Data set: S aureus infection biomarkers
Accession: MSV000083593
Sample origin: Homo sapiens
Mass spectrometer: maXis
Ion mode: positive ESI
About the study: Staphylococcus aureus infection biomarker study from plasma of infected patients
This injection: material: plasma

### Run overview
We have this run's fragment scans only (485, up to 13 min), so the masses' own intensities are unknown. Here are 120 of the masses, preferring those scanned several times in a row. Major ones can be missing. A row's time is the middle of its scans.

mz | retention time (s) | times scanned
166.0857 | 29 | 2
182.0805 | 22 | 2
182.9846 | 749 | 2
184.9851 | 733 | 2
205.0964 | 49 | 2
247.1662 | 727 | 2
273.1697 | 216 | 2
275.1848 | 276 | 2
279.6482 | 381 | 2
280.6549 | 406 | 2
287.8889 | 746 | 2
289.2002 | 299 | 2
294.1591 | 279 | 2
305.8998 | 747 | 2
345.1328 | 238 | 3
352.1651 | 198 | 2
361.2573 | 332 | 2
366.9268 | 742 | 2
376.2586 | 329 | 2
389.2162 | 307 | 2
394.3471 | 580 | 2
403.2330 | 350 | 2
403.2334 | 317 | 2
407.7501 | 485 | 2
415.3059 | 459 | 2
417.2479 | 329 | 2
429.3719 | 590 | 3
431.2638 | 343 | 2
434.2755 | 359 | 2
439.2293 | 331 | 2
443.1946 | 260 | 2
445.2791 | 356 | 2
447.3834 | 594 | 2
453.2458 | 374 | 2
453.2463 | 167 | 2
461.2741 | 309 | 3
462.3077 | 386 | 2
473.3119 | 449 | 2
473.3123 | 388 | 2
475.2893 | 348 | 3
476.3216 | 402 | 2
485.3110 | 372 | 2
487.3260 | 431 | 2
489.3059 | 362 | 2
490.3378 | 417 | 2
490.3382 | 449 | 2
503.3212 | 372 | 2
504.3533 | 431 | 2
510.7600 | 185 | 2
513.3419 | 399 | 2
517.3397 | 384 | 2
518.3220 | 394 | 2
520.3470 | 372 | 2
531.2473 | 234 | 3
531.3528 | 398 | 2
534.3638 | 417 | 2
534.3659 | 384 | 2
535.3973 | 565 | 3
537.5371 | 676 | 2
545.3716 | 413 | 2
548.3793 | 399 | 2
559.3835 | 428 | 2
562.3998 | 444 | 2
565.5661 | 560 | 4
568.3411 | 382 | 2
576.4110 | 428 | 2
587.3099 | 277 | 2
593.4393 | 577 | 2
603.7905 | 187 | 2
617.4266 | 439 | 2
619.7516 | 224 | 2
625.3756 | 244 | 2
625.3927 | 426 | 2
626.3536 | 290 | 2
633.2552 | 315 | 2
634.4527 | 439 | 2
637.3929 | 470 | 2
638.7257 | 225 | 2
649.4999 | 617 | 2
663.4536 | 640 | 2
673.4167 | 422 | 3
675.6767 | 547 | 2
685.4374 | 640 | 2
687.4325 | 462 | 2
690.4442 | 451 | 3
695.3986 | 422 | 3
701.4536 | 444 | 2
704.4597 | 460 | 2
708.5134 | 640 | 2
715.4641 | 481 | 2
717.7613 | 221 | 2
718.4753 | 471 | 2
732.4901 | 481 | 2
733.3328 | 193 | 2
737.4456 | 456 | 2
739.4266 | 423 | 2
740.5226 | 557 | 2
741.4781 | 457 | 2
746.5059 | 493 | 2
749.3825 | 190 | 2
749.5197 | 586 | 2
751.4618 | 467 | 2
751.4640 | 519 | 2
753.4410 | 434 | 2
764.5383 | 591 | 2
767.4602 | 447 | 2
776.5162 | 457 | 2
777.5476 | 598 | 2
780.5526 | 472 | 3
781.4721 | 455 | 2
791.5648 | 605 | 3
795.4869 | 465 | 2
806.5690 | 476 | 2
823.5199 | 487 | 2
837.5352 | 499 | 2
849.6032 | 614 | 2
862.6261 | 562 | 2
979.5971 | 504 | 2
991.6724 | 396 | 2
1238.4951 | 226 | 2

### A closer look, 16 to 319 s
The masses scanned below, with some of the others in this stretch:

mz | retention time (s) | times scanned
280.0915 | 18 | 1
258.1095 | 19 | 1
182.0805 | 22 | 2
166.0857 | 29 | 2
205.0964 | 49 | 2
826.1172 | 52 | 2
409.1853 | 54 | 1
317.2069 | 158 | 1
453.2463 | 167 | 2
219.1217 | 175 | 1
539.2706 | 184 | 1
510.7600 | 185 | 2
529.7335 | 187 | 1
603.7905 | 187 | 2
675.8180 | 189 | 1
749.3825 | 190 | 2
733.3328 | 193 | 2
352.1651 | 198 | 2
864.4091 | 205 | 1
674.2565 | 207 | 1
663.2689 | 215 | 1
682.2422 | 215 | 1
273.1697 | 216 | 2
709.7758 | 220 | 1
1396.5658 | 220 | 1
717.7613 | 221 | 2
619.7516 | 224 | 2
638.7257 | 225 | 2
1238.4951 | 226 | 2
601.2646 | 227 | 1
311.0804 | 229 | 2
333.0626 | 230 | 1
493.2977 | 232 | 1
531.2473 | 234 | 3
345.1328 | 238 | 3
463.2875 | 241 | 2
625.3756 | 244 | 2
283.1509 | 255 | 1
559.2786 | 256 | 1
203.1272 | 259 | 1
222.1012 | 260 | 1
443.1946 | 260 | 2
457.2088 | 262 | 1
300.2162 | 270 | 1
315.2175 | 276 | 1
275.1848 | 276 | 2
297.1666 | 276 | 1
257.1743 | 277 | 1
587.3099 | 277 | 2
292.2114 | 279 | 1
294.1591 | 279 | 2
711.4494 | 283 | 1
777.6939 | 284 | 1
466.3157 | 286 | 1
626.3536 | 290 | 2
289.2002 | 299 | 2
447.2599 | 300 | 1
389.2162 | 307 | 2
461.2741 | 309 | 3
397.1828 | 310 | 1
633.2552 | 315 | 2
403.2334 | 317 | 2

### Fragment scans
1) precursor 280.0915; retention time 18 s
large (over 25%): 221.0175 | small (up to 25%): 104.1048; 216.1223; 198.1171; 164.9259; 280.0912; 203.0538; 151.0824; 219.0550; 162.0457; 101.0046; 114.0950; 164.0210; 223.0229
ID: Likely Glycero-3-phosphocholine, C[N+](C)(C)CCOP(=O)([O-])OCC(O)CO (C8H20NO6P, [M+Na]+). (p = 0.88).
Peak assignments: 221.0175 = C5H11NaO6P+ loss of C3H9N; 280.0912 = C8H20NNaO6P+ (precursor)
Structure candidates for C8H20NO6P [M+Na]+, most likely first: Glycero-3-phosphocholine, C[N+](C)(C)CCOP(=O)([O-])OCC(O)CO: 88%; other: 12%

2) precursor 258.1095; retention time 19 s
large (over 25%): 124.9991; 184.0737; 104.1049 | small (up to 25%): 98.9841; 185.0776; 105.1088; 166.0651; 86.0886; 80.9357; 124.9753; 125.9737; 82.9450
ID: Elutes with scan 1, and together they fit one molecule, C8H20NO6P, as [M+Na]+ there and [M+H]+ here. That would make the ion C8H21NO6P+.
Peak assignments: 98.9841 = H4O4P+ loss of C8H17NO2; 124.9991 = C2H6O4P+ loss of C6H15NO2; 184.0737 = C5H15NO4P+ loss of C3H6O2

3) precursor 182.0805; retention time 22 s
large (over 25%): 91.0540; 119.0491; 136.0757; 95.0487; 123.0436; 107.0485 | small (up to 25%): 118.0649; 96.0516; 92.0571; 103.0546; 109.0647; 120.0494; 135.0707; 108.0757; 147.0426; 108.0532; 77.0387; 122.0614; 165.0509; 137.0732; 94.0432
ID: [M+H]+, C9H11NO3, NC(Cc1ccc(O)cc1)C(=O)O, Tyrosine [level 2].
Peak assignments: 77.0387 = C6H5+ phenyl; 91.0540 = C7H7+ benzyl/tropylium; 95.0487 = C6H7O+ loss of C3H5NO2; 103.0546 = C8H7+ loss of CH5NO3; 107.0485 = C7H7O+ hydroxybenzyl; 109.0647 = C7H9O+ loss of C2H3NO2; 118.0649 = C8H8N+ loss of CH2O2 + H2O; 119.0491 = C8H7O+ loss of CH5NO2; 123.0436 = C7H7O2+ loss of C2H5NO; 136.0757 = C8H10NO+ tyrosine immonium; 147.0426 = C9H7O2+ loss of H2O + NH3

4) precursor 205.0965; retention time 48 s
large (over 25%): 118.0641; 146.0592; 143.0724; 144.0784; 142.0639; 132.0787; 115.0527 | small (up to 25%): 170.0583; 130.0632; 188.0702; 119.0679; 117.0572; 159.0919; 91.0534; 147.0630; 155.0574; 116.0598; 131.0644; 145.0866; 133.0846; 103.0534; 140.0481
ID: [M+H]+, C11H12N2O2, NC(Cc1c[nH]c2ccccc12)C(=O)O, Tryptophan [level 2].
Peak assignments: 91.0534 = C7H7+ loss of C4H6N2O2; 115.0527 = C9H7+ loss of C2H6N2O2; 118.0641 = C8H8N+ loss of C3H5NO2; 142.0639 = C10H8N+ loss of CH5NO2; 143.0724 = C10H9N+•; 146.0592 = C9H8NO+ loss of C2H5NO; 159.0919 = C10H11N2+ tryptophan immonium; 170.0583 = C11H8NO+ loss of H2O + NH3; 188.0702 = C11H10NO2+ loss of NH3

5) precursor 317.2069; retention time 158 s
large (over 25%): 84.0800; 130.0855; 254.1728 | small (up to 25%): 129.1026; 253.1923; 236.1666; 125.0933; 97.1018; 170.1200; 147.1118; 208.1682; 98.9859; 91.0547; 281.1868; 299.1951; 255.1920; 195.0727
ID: Ion C15H29N2O5+, likely [M+H]+ of C15H28N2O5; structure open. (p = 0.95).
Peak assignments: 84.0800 = C5H10N+; 91.0547 = C7H7+; 97.1018 = C7H13+; 129.1026 = C6H13N2O+ loss of C9H16O4; 130.0855 = C6H12NO2+ loss of C9H17NO3; 147.1118 = C6H15N2O2+ loss of C9H14O3; 208.1682 = C13H22NO+ loss of C2H7NO4; 254.1728 = C14H24NO3+ loss of CH5NO2; 281.1868 = C15H25N2O3+ loss of 2 H2O; 299.1951 = C15H27N2O4+ loss of H2O

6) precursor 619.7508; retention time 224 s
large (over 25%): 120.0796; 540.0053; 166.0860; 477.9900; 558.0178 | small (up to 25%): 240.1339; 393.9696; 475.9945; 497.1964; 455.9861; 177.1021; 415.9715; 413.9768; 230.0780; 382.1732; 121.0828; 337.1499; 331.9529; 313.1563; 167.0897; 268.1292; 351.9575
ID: Reads as inorganic or metal-containing ion. This scan alone may not settle the call. (p = 0.78)

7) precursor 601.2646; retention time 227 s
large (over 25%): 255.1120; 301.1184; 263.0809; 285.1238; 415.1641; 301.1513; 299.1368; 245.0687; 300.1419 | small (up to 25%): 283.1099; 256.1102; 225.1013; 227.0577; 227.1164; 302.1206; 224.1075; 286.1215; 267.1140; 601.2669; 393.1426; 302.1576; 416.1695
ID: Ion C33H37N4O7+, likely [M+H]+ of C33H36N4O7; structure open. (p = 0.92).
Peak assignments: 224.1075 = C15H14NO+; 225.1013 = C14H13N2O+; 227.1164 = C14H15N2O+; 245.0687 = C16H9N2O+; 255.1120 = C15H15N2O2+; 256.1102 = C19H14N+; 263.0809 = C16H11N2O2+; 267.1140 = C21H15+; 283.1099 = C21H15O+; 285.1238 = C16H17N2O3+; 286.1215 = C20H16NO+; 299.1368 = C17H19N2O3+; 300.1419 = C14H22NO6+; 301.1184 = C16H17N2O4+; 393.1426 = C22H21N2O5+; 415.1641 = C25H23N2O4+ loss of C8H14N2O3; 601.2669 = C33H37N4O7+ (precursor)

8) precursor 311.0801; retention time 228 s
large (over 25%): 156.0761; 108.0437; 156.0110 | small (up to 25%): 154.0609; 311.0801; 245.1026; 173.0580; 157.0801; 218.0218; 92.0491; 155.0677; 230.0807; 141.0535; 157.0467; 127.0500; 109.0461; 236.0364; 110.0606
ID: Likely Sulfadimethoxine, COc1cc(NS(=O)(=O)c2ccc(N)cc2)nc(OC)n1 (C12H14N4O4S, [M+H]+). (p = 0.79).
Peak assignments: 92.0491 = C6H6N+; 108.0437 = C6H6NO+; 141.0535 = C7H9O3+ loss of C5H6N4OS; 154.0609 = C6H8N3O2+ loss of C6H7NO2S; 156.0110 = C6H6NO2S+ loss of C6H9N3O2; 156.0761 = C6H10N3O2+ loss of C6H5NO2S; 218.0218 = C6H8N3O4S+ loss of C6H7N; 245.1026 = C12H13N4O2+ loss of H2O2S; 311.0801 = C12H15N4O4S+ (precursor)
Structure candidates for C12H14N4O4S [M+H]+, most likely first: Sulfadimethoxine, COc1cc(NS(=O)(=O)c2ccc(N)cc2)nc(OC)n1: 79%; sulphamoprine, COc1cc(OC)nc(NS(=O)(=O)c2ccc(N)cc2)n1: 9%; Sulfadoxine, COc1ncnc(NS(=O)(=O)c2ccc(N)cc2)c1OC: 5%; other: 7%

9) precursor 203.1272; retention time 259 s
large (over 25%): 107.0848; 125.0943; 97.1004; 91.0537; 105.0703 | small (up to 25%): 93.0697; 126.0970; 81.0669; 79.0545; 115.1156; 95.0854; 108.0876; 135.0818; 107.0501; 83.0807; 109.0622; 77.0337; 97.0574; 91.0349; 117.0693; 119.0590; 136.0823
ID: Composition C10H19O4+; not identified further. (p = 1.00).
Peak assignments: 79.0545 = C6H7+; 91.0537 = C7H7+; 93.0697 = C7H9+; 95.0854 = C7H11+ loss of C3H8O4; 97.1004 = C7H13+ loss of C3H6O4; 105.0703 = C8H9+; 107.0848 = C8H11+; 117.0693 = C9H9+

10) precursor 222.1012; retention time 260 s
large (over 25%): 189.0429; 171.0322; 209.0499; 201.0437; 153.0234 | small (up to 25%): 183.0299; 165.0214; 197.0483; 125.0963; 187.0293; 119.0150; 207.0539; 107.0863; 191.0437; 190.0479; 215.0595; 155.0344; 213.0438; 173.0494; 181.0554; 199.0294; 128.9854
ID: No annotation.

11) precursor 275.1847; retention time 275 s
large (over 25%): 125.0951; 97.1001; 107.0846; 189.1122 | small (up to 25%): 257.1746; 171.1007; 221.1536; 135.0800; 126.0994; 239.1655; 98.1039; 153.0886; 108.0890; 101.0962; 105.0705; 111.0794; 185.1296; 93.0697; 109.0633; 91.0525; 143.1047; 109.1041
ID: Ion C14H27O5+, likely [M+H]+ of C14H26O5; structure open. (p = 0.95).
Peak assignments: 97.1001 = C7H13+ loss of C7H14O5; 101.0962 = C6H13O+ loss of C8H14O4; 107.0846 = C8H11+; 125.0951 = C8H13O+ loss of C6H14O4; 135.0800 = C9H11O+; 171.1007 = C9H15O3+ loss of C5H12O2; 189.1122 = C9H17O4+ loss of C5H10O; 221.1536 = C14H21O2+ loss of 3 H2O; 257.1746 = C14H25O4+ loss of H2O

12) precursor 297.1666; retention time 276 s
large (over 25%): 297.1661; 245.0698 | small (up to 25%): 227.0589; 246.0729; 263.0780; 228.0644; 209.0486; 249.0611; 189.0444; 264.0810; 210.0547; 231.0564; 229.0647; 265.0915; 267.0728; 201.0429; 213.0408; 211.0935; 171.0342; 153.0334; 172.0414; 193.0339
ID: Appears at about the same time as scan 11, and together they fit one molecule, C14H26O5, as [M+H]+ there and [M+Na]+ here. That would make the ion C14H26NaO5+.

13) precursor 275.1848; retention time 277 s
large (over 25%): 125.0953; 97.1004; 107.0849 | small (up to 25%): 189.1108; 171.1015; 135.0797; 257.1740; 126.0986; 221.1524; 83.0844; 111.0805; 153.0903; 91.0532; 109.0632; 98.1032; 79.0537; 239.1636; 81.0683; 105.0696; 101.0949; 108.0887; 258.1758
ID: Ion C14H27O5+, likely [M+H]+ of C14H26O5; structure open. (p = 0.96).
Peak assignments: 83.0844 = C6H11+ loss of C8H16O5; 91.0532 = C7H7+; 97.1004 = C7H13+ loss of C7H14O5; 107.0849 = C8H11+; 109.0632 = C7H9O+; 111.0805 = C7H11O+ loss of C7H16O4; 125.0953 = C8H13O+ loss of C6H14O4; 135.0797 = C9H11O+; 171.1015 = C9H15O3+ loss of C5H12O2; 189.1108 = C9H17O4+ loss of C5H10O; 221.1524 = C14H21O2+ loss of 3 H2O; 257.1740 = C14H25O4+ loss of H2O

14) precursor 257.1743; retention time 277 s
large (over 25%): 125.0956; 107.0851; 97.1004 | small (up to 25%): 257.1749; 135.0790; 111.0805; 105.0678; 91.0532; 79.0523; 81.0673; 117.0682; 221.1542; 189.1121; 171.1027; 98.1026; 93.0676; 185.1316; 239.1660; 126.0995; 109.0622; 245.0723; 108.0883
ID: Appears at about the same time as scan 11, and the two masses fit one molecule, C14H26O5, as [M+H]+ there and [M+H-H2O]+ here. The ion is then C14H25O4+.
Peak assignments: 91.0532 = C7H7+; 97.1004 = C7H13+ loss of C7H12O4; 107.0851 = C8H11+ loss of C6H14O4; 111.0805 = C7H11O+ loss of C7H14O3; 117.0682 = C9H9+; 125.0956 = C8H13O+ loss of C6H12O3; 135.0790 = C9H11O+; 185.1316 = C14H17+; 189.1121 = C9H17O4+ loss of C5H8; 221.1542 = C14H21O2+ loss of 2 H2O; 257.1749 = C14H25O4+ (precursor)

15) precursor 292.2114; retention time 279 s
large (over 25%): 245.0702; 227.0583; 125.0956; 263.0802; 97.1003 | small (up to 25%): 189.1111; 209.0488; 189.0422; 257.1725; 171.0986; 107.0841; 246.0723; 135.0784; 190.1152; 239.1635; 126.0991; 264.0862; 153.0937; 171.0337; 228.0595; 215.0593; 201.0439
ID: Elutes with scan 11, and the two masses fit one molecule, C14H26O5, as [M+H]+ there and [M+NH4]+ here. So this ion is probably C14H30NO5+.

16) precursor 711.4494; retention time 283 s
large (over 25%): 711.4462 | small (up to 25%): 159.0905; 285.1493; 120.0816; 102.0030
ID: Tentative composition C43H59N4O5+. (p = 0.55).
Peak assignments: 159.0905 = C10H11N2+; 711.4462 = C43H59N4O5+ (precursor)
Structure candidates for C43H58N4O5 [M+H]+, most likely first: CCCCCC=CCC=CCC=CCCCCCCC(=O)NC(Cc1c[nH]c2ccccc12)C(=O)NC(Cc1ccccc1)C(=O)NC(C)C(=O)O (in silico): 10%; other: 90%

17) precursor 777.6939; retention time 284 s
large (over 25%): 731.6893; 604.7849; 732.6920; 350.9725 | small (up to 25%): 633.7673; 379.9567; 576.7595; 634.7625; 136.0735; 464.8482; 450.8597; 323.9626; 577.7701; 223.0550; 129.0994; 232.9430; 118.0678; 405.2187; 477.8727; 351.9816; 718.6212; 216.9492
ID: Composition C47H94NaO6+; not identified further.

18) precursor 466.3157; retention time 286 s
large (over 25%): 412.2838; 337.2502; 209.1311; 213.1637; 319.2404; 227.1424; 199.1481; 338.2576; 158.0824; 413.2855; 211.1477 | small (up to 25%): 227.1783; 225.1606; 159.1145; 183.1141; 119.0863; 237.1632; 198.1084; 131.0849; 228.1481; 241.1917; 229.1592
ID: Tentative: glycocholic acid (C26H43NO6, [M+H]+), C(=O)(CCC(C)C1CCC2C3C(O)CC4CC(O)CCC4(C)C3CC(O)C12C)NCC(=O)O, or a close isomer.
Peak assignments: 131.0849 = C10H11+; 199.1481 = C15H19+; 209.1311 = C16H17+; 211.1477 = C16H19+; 213.1637 = C16H21+; 227.1424 = C16H19O+; 227.1783 = C17H23+; 229.1592 = C16H21O+; 237.1632 = C18H21+; 319.2404 = C24H31+; 337.2502 = C24H33O+; 338.2576 = C24H34O+•; 412.2838 = C26H38NO3+ loss of 3 H2O

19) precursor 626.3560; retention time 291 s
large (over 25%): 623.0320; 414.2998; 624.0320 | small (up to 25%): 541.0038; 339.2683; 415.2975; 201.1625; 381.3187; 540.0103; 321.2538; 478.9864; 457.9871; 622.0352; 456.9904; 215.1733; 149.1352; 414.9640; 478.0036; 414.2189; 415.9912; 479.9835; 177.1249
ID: Ion C32H52NO11+, likely [M+H]+ of C32H51NO11; structure open. Some main peaks are unassigned, so the spectrum may be mixed.

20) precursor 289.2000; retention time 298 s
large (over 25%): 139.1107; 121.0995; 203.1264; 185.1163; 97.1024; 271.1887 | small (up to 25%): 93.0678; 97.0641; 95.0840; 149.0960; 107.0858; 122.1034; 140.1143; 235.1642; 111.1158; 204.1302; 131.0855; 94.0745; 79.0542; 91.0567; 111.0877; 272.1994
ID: [M+H]+ of C15H28O5; best candidate, uncertain: neopentyl glycol sebacate, CC(C)(CO)COC(=O)CCCCCCCCC(=O)O. (p = 0.57).
Peak assignments: 79.0542 = C6H7+; 95.0840 = C7H11+ loss of C8H18O5; 97.0641 = C6H9O+ loss of C9H20O4; 107.0858 = C8H11+; 111.1158 = C8H15+ loss of C7H14O5; 121.0995 = C9H13+; 131.0855 = C10H11+; 139.1107 = C9H15O+ loss of C6H14O4; 149.0960 = C10H13O+; 185.1163 = C10H17O3+ loss of C5H12O2; 203.1264 = C10H19O4+ loss of C5H10O; 271.1887 = C15H27O4+ loss of H2O
Structure candidates for C15H28O5 [M+H]+, most likely first: neopentyl glycol sebacate, CC(C)(CO)COC(=O)CCCCCCCCC(=O)O: 57%; other: 43%

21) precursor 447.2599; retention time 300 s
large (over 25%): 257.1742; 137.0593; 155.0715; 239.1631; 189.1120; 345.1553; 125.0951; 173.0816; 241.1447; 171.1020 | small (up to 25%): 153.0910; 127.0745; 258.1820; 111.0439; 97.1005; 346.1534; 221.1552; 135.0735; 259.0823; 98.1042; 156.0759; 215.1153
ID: Ranked ion formulas (unconfirmed): C23H35N4O5+, score 0.08. By mass alone: 97.1005 C7H13+.

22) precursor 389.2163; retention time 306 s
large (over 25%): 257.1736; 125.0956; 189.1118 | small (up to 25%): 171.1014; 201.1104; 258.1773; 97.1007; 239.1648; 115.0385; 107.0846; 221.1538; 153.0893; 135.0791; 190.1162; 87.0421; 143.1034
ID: Ion C19H33O8+, likely [M+H]+ of C19H32O8; structure open. (p = 0.96).
Peak assignments: 97.1007 = C7H13+; 107.0846 = C8H11+; 115.0385 = C5H7O3+; 125.0956 = C8H13O+; 171.1014 = C9H15O3+; 189.1118 = C9H17O4+; 201.1104 = C10H17O4+ loss of C9H16O4; 221.1538 = C14H21O2+ loss of C5H12O6; 239.1648 = C14H23O3+ loss of C5H10O5; 257.1736 = C14H25O4+ loss of C5H8O4
Structure candidates for C19H32O8 [M+H]+, most likely first: CC(C)(COC(=O)CCCCCCCC(=O)O)COC(=O)CCCC(=O)O (in silico): 17%; other: 83%

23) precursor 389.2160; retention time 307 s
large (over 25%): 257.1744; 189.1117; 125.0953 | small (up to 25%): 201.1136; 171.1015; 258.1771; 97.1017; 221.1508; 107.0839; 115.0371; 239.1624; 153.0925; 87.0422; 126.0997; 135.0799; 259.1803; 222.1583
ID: Ion C19H33O8+, likely [M+H]+ of C19H32O8; structure open. (p = 0.95).
Peak assignments: 97.1017 = C7H13+; 107.0839 = C8H11+; 125.0953 = C8H13O+; 171.1015 = C9H15O3+; 189.1117 = C9H17O4+; 239.1624 = C14H23O3+ loss of C5H10O5; 257.1744 = C14H25O4+ loss of C5H8O4
Structure candidates for C19H32O8 [M+H]+, most likely first: CC(C)(COC(=O)CCCCCCCC(=O)O)COC(=O)CCCC(=O)O (in silico): 17%; other: 83%

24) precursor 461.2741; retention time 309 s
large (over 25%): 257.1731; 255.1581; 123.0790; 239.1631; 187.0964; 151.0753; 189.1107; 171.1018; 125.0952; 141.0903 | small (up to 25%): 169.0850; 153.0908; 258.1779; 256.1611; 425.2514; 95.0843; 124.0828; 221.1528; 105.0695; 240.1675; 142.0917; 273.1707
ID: Ion C23H41O9+, likely [M+H]+ of C23H40O9; structure open. (p = 0.92).
Peak assignments: 95.0843 = C7H11+; 105.0695 = C8H9+; 123.0790 = C8H11O+; 125.0952 = C8H13O+; 141.0903 = C8H13O2+; 151.0753 = C9H11O2+; 153.0908 = C9H13O2+; 169.0850 = C9H13O3+; 171.1018 = C9H15O3+; 187.0964 = C9H15O4+; 189.1107 = C9H17O4+; 221.1528 = C14H21O2+; 239.1631 = C14H23O3+; 255.1581 = C14H23O4+; 257.1731 = C14H25O4+; 425.2514 = C23H37O7+ loss of 2 H2O

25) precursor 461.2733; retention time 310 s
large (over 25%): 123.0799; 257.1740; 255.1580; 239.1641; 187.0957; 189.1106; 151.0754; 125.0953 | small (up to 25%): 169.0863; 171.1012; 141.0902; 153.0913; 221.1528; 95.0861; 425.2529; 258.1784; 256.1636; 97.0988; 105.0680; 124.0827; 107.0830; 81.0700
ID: Ion C23H41O9+, likely [M+H]+ of C23H40O9; structure open. (p = 0.92).
Peak assignments: 81.0700 = C6H9+; 95.0861 = C7H11+; 123.0799 = C8H11O+; 125.0953 = C8H13O+; 141.0902 = C8H13O2+; 151.0754 = C9H11O2+; 153.0913 = C9H13O2+; 169.0863 = C9H13O3+; 171.1012 = C9H15O3+; 187.0957 = C9H15O4+; 189.1106 = C9H17O4+; 221.1528 = C14H21O2+; 239.1641 = C14H23O3+; 255.1580 = C14H23O4+; 257.1740 = C14H25O4+; 425.2529 = C23H37O7+ loss of 2 H2O

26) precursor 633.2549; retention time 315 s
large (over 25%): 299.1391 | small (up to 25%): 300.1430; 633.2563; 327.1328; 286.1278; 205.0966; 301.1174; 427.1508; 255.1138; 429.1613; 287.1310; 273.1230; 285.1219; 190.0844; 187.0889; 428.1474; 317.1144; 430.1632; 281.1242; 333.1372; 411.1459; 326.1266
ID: Tentative composition C33H37N4O9+. (p = 0.66).
Peak assignments: 190.0844 = C11H12NO2+; 205.0966 = C11H13N2O2+; 255.1138 = C20H15+; 273.1230 = C15H17N2O3+; 281.1242 = C12H17N4O4+; 285.1219 = C16H17N2O3+; 286.1278 = C13H20NO6+; 299.1391 = C17H19N2O3+; 301.1174 = C16H17N2O4+; 327.1328 = C18H19N2O4+; 428.1474 = C26H22NO5+; 633.2563 = C33H37N4O9+ (precursor)

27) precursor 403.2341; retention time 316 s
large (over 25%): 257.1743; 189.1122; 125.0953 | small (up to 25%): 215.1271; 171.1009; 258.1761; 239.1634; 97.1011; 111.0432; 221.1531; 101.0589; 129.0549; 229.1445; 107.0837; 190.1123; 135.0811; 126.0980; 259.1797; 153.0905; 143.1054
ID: Ion C20H35O8+, likely [M+H]+ of C20H34O8; structure open. (p = 0.97).
Peak assignments: 97.1011 = C7H13+; 101.0589 = C5H9O2+; 111.0432 = C6H7O2+; 125.0953 = C8H13O+; 129.0549 = C6H9O3+; 171.1009 = C9H15O3+; 189.1122 = C9H17O4+; 215.1271 = C11H19O4+ loss of C9H16O4; 221.1531 = C14H21O2+ loss of C6H14O6; 239.1634 = C14H23O3+ loss of C6H12O5; 257.1743 = C14H25O4+ loss of C6H10O4
Structure candidates for C20H34O8 [M+H]+, most likely first: CC(C)(COC(=O)CCCCCCCC(=O)O)COC(=O)CCCCC(=O)O (in silico): 18%; other: 82%

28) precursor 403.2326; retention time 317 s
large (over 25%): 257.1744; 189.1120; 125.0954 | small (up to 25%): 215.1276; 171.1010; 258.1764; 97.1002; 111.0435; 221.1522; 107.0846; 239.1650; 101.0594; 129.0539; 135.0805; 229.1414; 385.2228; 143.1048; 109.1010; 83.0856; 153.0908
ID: Ion C20H35O8+, likely [M+H]+ of C20H34O8; structure open. (p = 0.97).
Peak assignments: 97.1002 = C7H13+; 101.0594 = C5H9O2+; 107.0846 = C8H11+; 111.0435 = C6H7O2+; 125.0954 = C8H13O+; 129.0539 = C6H9O3+; 135.0805 = C9H11O+; 171.1010 = C9H15O3+; 189.1120 = C9H17O4+; 215.1276 = C11H19O4+ loss of C9H16O4; 221.1522 = C14H21O2+ loss of C6H14O6; 239.1650 = C14H23O3+ loss of C6H12O5; 257.1744 = C14H25O4+ loss of C6H10O4
Structure candidates for C20H34O8 [M+H]+, most likely first: CC(C)(COC(=O)CCCCCCCC(=O)O)COC(=O)CCCCC(=O)O (in silico): 18%; other: 82%

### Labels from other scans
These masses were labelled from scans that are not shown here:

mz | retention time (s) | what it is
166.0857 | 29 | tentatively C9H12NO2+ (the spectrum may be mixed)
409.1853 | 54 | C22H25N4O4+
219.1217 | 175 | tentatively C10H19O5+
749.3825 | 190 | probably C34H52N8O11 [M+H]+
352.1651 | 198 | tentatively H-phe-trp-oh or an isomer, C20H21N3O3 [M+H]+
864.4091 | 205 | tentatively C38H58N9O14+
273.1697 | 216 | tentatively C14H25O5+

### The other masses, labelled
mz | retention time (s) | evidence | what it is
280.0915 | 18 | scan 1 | likely Glycero-3-phosphocholine, C8H20NO6P [M+Na]+
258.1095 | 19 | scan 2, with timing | probably [M+H]+ of the molecule that gives 280.0915 (likely Glycero-3-phosphocholine)
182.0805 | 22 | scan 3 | putatively Tyrosine, C9H11NO3 [M+H]+
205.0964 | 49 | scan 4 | putatively Tryptophan, C11H12N2O2 [M+H]+
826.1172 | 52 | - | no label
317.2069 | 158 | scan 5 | probably C15H28N2O5 [M+H]+
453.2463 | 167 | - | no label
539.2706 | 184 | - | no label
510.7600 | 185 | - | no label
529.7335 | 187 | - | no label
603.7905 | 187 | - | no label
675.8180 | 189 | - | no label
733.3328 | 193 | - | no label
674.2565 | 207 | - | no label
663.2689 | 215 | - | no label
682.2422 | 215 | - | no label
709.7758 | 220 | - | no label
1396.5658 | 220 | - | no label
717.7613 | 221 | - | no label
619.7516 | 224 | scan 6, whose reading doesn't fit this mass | no label
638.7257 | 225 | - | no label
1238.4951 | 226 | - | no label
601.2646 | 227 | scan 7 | probably C33H36N4O7 [M+H]+
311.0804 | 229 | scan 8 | likely Sulfadimethoxine, C12H14N4O4S [M+H]+, often an added standard
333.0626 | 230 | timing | probably [M+Na]+ of the molecule that gives 311.0804 (likely Sulfadimethoxine), often an added standard
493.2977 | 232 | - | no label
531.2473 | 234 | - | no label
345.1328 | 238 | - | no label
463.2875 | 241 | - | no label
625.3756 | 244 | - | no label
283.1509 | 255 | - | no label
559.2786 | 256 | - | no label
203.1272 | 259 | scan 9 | C10H19O4+
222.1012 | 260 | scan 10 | no label
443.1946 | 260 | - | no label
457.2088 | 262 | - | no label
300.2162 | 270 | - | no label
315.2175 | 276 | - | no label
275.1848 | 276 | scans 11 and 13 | probably C14H26O5 [M+H]+
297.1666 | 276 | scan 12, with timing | probably [M+Na]+ of the molecule that gives 275.1848 (C14H26O5)
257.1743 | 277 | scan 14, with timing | probably [M+H-H2O]+ of the molecule that gives 275.1848 (C14H26O5)
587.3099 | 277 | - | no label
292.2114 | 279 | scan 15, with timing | probably [M+NH4]+ of the molecule that gives 275.1848 (C14H26O5)
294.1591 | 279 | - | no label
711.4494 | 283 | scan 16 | tentatively C43H59N4O5+
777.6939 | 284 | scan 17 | probably C47H94NaO6+
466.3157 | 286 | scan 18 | tentatively glycocholic acid or an isomer, C26H43NO6 [M+H]+
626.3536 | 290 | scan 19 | probably C32H51NO11 [M+H]+ (the spectrum may be mixed)
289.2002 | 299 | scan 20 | tentatively neopentyl glycol sebacate, C15H28O5 [M+H]+, usually a lab contaminant
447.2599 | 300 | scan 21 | no label
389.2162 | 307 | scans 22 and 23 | probably C19H32O8 [M+H]+
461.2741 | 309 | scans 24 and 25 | probably C23H40O9 [M+H]+
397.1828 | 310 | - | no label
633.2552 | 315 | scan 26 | tentatively C33H37N4O9+
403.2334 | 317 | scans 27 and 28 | probably C20H34O8 [M+H]+

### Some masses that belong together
- At 18 s, 2 masses probably come from one molecule, likely Glycero-3-phosphocholine (C8H20NO6P): 280.0915 [M+Na]+ and 258.1095 [M+H]+.
- At 229 s, 2 masses probably come from one molecule, likely Sulfadimethoxine (C12H14N4O4S), often an added standard: 311.0804 [M+H]+ and 333.0626 [M+Na]+.
- At 276 s, 4 masses probably come from one molecule, C14H26O5: 275.1848 [M+H]+, 297.1666 [M+Na]+, 292.2114 [M+NH4]+ and 257.1743 [M+H-H2O]+.